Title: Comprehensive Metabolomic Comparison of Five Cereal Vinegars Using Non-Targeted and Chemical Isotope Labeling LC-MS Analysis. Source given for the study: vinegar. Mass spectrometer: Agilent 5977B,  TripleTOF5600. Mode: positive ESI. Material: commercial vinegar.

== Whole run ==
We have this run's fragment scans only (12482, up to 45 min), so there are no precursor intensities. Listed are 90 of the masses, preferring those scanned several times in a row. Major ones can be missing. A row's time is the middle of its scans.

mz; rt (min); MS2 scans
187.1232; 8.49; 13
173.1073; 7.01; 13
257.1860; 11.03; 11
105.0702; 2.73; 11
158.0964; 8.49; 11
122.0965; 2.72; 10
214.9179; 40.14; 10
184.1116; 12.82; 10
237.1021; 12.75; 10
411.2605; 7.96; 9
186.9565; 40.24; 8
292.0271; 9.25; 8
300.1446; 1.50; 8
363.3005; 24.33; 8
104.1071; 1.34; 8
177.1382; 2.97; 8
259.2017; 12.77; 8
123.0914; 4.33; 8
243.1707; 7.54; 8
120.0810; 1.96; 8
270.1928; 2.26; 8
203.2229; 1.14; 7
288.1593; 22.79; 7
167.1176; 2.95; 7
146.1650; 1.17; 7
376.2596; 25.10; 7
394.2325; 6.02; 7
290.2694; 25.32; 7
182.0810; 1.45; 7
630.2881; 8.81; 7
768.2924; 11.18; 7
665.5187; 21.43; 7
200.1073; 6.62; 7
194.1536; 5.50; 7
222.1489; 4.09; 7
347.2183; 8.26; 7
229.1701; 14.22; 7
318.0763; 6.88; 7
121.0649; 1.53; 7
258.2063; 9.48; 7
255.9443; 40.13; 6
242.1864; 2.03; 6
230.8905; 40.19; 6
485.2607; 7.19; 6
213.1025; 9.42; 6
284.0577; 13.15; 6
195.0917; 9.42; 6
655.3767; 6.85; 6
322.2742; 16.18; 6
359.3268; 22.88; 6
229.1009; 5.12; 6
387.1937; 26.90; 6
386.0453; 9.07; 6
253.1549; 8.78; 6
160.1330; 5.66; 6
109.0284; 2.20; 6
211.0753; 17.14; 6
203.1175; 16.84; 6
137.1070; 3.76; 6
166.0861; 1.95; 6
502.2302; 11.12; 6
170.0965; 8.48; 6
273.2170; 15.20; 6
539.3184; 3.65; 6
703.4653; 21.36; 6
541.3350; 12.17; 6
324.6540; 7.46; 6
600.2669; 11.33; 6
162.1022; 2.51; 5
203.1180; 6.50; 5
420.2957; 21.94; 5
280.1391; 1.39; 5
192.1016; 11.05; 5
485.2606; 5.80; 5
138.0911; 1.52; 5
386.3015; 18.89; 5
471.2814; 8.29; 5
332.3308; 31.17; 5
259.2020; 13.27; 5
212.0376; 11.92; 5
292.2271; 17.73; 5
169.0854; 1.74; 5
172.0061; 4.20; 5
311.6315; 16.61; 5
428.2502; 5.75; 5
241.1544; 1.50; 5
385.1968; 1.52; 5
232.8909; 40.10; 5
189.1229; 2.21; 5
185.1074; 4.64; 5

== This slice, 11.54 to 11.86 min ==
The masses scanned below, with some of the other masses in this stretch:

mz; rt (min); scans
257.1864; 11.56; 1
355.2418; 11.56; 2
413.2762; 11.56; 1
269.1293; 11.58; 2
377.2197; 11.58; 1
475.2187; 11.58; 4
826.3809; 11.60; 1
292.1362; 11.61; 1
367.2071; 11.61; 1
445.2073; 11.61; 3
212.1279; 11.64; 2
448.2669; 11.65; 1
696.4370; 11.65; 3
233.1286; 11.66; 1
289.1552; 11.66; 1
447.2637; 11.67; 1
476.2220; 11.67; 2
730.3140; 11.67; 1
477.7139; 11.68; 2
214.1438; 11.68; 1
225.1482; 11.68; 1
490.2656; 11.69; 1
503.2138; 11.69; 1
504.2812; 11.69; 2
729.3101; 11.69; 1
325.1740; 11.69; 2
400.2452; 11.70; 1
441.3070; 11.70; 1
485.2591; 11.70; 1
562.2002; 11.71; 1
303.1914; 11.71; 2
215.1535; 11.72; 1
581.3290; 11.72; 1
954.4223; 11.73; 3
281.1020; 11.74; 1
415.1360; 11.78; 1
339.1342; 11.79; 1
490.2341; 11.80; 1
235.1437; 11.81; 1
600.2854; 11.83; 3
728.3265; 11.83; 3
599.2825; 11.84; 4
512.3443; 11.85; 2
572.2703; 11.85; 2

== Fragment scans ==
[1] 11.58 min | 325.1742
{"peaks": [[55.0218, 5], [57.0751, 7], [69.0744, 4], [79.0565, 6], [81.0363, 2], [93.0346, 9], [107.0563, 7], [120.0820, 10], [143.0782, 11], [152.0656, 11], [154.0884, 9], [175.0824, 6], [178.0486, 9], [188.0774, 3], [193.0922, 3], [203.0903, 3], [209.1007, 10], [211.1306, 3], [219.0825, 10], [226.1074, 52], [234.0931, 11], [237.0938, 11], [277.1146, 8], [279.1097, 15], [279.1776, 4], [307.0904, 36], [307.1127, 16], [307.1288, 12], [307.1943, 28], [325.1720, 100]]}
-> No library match. No confident formula. By mass alone: 120.0820 C8H10N+, 93.0346 C6H5O+. Possible markers: 120.0820 (phenylalanine immonium).

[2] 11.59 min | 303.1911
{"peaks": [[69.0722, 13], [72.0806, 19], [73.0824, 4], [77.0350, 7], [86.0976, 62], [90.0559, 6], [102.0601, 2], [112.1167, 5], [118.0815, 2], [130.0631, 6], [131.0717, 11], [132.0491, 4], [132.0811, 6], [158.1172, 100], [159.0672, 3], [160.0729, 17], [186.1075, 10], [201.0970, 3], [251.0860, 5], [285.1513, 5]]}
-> Likely formula C14H26N2O5 ([M+H]+, ion C14H27N2O5+).
Fragment ions:
m/z 72.0806 C4H10N+
m/z 86.0976 C5H12N+
m/z 90.0559 C3H8NO2+
m/z 131.0717 C6H11O3+
m/z 132.0811 C9H10N+
m/z 158.1172 C8H16NO2+

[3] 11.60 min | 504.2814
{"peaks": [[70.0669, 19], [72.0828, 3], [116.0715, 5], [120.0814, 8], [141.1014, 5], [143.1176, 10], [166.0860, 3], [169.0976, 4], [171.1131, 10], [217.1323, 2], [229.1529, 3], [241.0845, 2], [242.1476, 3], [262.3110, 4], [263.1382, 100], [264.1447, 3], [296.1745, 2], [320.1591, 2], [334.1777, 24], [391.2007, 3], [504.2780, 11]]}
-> Likely formula C25H37N5O6 ([M+H]+, ion C25H38N5O6+).
Fragment ions:
m/z 116.0715 C5H10NO2+
m/z 120.0814 C8H10N+
m/z 143.1176 C7H15N2O+
m/z 169.0976 C8H13N2O2+
m/z 171.1131 C8H15N2O2+
m/z 334.1777 C17H24N3O4+
m/z 504.2780 C25H38N5O6+ (precursor)

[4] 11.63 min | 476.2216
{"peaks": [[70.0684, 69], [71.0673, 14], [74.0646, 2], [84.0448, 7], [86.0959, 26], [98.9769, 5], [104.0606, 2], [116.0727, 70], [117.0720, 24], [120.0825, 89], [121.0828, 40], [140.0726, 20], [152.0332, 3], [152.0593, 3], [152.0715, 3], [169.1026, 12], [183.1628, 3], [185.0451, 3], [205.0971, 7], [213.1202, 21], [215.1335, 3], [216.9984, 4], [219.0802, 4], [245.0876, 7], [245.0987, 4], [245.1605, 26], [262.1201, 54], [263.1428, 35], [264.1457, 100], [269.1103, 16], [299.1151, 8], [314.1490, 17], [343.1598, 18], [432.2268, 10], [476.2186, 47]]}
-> The ion is C23H31N4O7+. What was isolated is the M+1 isotope of that ion.

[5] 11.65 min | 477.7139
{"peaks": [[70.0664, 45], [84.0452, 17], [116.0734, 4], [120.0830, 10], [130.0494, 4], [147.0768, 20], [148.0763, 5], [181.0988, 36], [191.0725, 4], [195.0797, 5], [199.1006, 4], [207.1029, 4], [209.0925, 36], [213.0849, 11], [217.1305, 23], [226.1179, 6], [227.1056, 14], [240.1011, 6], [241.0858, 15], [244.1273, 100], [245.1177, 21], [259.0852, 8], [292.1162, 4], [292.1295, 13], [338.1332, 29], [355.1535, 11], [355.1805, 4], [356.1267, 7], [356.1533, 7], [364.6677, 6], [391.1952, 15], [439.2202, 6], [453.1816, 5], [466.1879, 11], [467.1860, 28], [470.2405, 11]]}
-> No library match. No confident formula. By mass alone: 84.0452 C4H6NO+, 70.0664 C4H8N+. Possible markers: 84.0452 (glutamate or glutamine fragment), 70.0664 (proline immonium).

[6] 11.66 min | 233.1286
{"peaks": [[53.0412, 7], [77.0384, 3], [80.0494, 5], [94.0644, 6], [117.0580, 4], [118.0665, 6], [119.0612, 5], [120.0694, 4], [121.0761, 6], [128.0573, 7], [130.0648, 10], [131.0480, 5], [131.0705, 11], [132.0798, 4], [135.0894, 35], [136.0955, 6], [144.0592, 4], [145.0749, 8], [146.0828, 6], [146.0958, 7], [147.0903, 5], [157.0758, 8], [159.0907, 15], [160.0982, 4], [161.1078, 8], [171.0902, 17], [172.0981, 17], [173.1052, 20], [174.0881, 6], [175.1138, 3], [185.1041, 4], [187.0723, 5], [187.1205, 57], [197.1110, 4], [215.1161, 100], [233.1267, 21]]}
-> Ion formula probably C13H17N2O2+. May be an in-source fragment.

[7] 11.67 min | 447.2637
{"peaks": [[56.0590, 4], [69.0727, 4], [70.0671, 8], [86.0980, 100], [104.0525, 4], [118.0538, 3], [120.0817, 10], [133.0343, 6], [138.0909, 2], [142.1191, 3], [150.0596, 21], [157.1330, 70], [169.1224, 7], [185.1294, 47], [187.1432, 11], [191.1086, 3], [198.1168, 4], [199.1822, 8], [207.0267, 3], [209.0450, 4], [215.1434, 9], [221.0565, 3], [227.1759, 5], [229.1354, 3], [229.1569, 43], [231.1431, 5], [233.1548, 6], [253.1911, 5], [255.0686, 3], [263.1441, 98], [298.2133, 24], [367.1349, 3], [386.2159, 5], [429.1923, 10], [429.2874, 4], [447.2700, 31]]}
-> Ion formula probably C20H39N4O5S+.
Fragment ions:
m/z 104.0525 C4H10NS+
m/z 120.0817 C8H10N+
m/z 150.0596 C5H12NO2S+
m/z 157.1330 C8H17N2O+
m/z 169.1224 C10H17O2+
m/z 185.1294 C9H17N2O2+
m/z 199.1822 C11H23N2O+
m/z 215.1434 C15H19O+
m/z 227.1759 C12H23N2O2+
m/z 229.1569 C11H21N2O3+
m/z 231.1431 C12H23O2S+
m/z 233.1548 C15H21O2+
m/z 253.1911 C14H25N2O2+
m/z 263.1441 C11H23N2O3S+
m/z 298.2133 C15H28N3O3+
m/z 447.2700 C20H39N4O5S+ (precursor)

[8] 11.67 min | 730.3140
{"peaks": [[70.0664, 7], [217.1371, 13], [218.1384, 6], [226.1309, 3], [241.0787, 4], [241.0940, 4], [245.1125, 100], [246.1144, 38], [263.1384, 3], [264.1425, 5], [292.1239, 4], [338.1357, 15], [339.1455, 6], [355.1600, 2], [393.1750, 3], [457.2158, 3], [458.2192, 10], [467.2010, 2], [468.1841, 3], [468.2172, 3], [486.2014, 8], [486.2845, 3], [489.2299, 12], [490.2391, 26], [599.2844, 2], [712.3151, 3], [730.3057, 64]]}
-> Ion formula probably C34H45N6O12+. What was isolated is the M+1 isotope of that ion.

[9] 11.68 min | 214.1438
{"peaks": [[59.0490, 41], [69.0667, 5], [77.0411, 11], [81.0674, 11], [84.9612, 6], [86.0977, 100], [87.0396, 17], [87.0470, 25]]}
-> Likely formula C11H19NO3 ([M+H]+, ion C11H20NO3+).
Fragment ions:
m/z 59.0490 C3H7O+
m/z 86.0977 C5H12N+

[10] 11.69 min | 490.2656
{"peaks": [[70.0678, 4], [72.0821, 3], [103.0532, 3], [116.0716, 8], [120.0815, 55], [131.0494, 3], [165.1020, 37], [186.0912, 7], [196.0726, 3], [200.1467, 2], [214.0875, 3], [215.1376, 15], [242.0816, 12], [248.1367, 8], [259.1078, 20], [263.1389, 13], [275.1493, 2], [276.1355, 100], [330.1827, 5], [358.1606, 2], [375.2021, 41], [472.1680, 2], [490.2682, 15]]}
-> Likely formula C24H35N5O6 ([M+H]+, ion C24H36N5O6+).
Chance of each structure for C24H35N5O6 [M+H]+:
CC(C)C(NC(=O)C(CCC(N)=O)NC(=O)C(N)Cc1ccccc1)C(=O)N1CCCC1C(=O)O (in silico), p=0.17
something else, p=0.83
Fragment ions:
m/z 116.0716 C5H10NO2+
m/z 120.0815 C8H10N+
m/z 165.1020 C9H13N2O+
m/z 186.0912 C12H12NO+
m/z 242.0816 C14H12NO3+
m/z 248.1367 C8H18N5O4+
m/z 259.1078 C14H15N2O3+
m/z 263.1389 C14H19N2O3+
m/z 276.1355 C14H18N3O3+
m/z 330.1827 C18H24N3O3+
m/z 375.2021 C19H27N4O4+
m/z 490.2682 C24H36N5O6+ (precursor)

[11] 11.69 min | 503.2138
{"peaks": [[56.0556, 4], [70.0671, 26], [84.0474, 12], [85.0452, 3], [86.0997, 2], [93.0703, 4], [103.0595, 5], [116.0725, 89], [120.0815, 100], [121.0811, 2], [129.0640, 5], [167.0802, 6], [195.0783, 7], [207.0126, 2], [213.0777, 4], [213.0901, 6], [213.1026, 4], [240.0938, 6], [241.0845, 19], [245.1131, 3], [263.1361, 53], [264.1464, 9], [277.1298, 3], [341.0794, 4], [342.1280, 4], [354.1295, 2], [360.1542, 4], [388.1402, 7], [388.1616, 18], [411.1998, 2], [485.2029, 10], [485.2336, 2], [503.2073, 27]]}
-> Likely formula C24H30N4O8 ([M+H]+, ion C24H31N4O8+).
Chance of each structure:
O=C(O)CCC(NC(=O)C1CCC(=O)N1)C(=O)NC(Cc1ccccc1)C(=O)N1CCCC1C(=O)O as [M+H]+ (in silico), p=0.14
NC(CCC(=O)O)C(=O)NC(CCC(=O)O)C(=O)NC(Cc1ccccc1)C(=O)N1CCCC1C(=O)O as [M+H-H2O]+ (in silico), p=0.04
something else, p=0.82
Fragment ions:
m/z 93.0703 C7H9+
m/z 120.0815 C8H10N+
m/z 195.0783 C9H11N2O3+
m/z 213.1026 C13H13N2O+
m/z 241.0845 C13H11N3O2+•
m/z 263.1361 C9H19N4O5+
m/z 264.1464 C11H22NO6+
m/z 388.1402 C20H22NO7+
m/z 485.2029 C24H29N4O7+ (loss of H2O)

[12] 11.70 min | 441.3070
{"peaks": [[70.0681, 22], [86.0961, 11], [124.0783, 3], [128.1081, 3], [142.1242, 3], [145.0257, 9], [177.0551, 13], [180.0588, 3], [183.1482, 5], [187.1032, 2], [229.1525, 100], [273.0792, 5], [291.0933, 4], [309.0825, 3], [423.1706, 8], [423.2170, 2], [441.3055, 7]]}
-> Likely formula C22H40N4O5 ([M+H]+, ion C22H41N4O5+).

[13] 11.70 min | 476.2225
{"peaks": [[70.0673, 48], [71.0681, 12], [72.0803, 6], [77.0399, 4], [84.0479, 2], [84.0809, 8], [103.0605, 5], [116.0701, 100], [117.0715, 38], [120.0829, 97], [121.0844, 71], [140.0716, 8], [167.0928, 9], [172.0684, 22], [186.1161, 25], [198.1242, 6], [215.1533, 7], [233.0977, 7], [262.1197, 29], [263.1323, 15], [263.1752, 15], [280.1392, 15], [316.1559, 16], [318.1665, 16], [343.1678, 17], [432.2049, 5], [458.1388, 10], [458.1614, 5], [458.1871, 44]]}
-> Ion formula probably C23H31N4O7+. What was isolated is the M+1 isotope of that ion.

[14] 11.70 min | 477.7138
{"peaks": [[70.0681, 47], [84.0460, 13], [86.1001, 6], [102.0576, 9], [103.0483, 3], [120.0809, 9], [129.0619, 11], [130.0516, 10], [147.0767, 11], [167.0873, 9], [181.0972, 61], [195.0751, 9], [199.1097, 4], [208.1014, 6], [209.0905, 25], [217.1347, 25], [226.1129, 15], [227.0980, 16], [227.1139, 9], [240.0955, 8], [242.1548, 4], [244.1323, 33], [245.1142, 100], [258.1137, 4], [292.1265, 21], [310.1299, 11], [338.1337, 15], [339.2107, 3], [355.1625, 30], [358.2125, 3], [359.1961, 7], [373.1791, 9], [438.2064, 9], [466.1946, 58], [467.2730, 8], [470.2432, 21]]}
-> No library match. No confident formula. By mass alone: 147.0767 C5H11N2O3+, 120.0809 C8H10N+.

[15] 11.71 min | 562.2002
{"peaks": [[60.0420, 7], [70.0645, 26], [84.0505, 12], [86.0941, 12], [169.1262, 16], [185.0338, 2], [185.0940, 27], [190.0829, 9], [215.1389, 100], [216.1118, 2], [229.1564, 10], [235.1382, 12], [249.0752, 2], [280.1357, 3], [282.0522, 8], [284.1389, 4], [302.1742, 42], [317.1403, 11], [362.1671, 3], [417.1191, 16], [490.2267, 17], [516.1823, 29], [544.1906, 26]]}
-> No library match. Candidate ion formulas, none certain: C30H32N3O6S+, score 0.16. Neutral losses: H2O to 544.1906. By mass alone: 70.0645 C4H8N+. Possible markers: 70.0645 (proline immonium).

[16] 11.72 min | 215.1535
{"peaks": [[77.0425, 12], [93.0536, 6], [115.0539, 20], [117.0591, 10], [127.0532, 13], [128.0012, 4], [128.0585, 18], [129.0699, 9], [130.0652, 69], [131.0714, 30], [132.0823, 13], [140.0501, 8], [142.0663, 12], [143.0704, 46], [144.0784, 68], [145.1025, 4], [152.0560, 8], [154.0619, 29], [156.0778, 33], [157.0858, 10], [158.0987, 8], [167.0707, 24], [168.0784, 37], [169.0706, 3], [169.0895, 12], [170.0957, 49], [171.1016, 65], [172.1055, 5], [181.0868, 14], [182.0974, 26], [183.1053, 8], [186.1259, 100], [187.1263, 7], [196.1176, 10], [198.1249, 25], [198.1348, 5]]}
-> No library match. No confident formula. Neutral losses: C2H7N to 170.0957. By mass alone: 142.0663 C10H8N+, 130.0652 C9H8N+, 129.0699 C10H9+, 115.0539 C9H7+. Possible markers: 130.0652 (indole methylene).

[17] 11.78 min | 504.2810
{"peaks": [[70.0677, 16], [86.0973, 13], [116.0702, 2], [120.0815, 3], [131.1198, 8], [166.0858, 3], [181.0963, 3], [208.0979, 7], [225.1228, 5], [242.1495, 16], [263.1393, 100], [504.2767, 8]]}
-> The ion is C25H38N5O6+.
Fragment ions:
m/z 86.0973 C5H12N+
m/z 208.0979 C11H14NO3+
m/z 242.1495 C11H20N3O3+
m/z 263.1393 C14H19N2O3+

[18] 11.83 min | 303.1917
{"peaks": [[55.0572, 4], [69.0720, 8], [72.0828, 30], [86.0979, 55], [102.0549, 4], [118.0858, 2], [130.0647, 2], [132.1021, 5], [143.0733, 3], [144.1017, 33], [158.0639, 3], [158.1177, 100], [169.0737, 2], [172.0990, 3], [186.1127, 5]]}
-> Likely formula C14H26N2O5 ([M+H]+, ion C14H27N2O5+).
Fragment ions:
m/z 102.0549 C4H8NO2+
m/z 132.1021 C6H14NO2+
m/z 144.1017 C7H14NO2+
m/z 158.1177 C8H16NO2+
m/z 186.1127 C9H16NO3+

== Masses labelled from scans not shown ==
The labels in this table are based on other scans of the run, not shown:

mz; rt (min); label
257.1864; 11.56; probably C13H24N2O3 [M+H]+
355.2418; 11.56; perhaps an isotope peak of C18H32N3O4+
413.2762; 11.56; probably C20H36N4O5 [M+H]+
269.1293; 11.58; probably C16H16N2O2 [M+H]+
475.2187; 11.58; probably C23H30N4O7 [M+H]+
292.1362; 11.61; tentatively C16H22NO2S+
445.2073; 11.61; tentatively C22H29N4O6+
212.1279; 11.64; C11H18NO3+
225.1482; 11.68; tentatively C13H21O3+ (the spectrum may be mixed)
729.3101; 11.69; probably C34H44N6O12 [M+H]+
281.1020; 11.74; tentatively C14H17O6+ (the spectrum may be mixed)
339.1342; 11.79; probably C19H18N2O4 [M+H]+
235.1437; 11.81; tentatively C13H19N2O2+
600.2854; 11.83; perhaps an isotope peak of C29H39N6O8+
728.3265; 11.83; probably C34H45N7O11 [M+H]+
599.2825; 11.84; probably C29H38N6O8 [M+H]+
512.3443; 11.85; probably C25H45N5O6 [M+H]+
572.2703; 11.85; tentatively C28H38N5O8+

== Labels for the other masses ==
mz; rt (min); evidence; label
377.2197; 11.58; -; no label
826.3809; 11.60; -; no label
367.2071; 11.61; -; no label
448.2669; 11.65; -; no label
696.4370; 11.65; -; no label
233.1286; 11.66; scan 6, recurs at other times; tentatively C13H17N2O2+ (perhaps background, or a peak's tail)
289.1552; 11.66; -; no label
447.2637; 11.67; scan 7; tentatively C20H39N4O5S+
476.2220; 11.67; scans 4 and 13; perhaps an isotope peak of C23H31N4O7+
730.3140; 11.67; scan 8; perhaps an isotope peak of C34H45N6O12+
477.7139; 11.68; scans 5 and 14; no label
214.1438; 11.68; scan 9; probably C11H19NO3 [M+H]+
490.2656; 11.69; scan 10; probably C24H35N5O6 [M+H]+
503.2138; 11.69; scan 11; probably C24H30N4O8 [M+H]+
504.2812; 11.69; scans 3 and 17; probably C25H37N5O6 [M+H]+
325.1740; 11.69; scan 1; no label
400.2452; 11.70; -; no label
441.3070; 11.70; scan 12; probably C22H40N4O5 [M+H]+
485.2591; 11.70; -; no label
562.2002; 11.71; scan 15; no label
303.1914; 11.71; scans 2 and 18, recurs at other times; probably C14H26N2O5 [M+H]+ (perhaps background, or a peak's tail)
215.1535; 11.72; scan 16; no label
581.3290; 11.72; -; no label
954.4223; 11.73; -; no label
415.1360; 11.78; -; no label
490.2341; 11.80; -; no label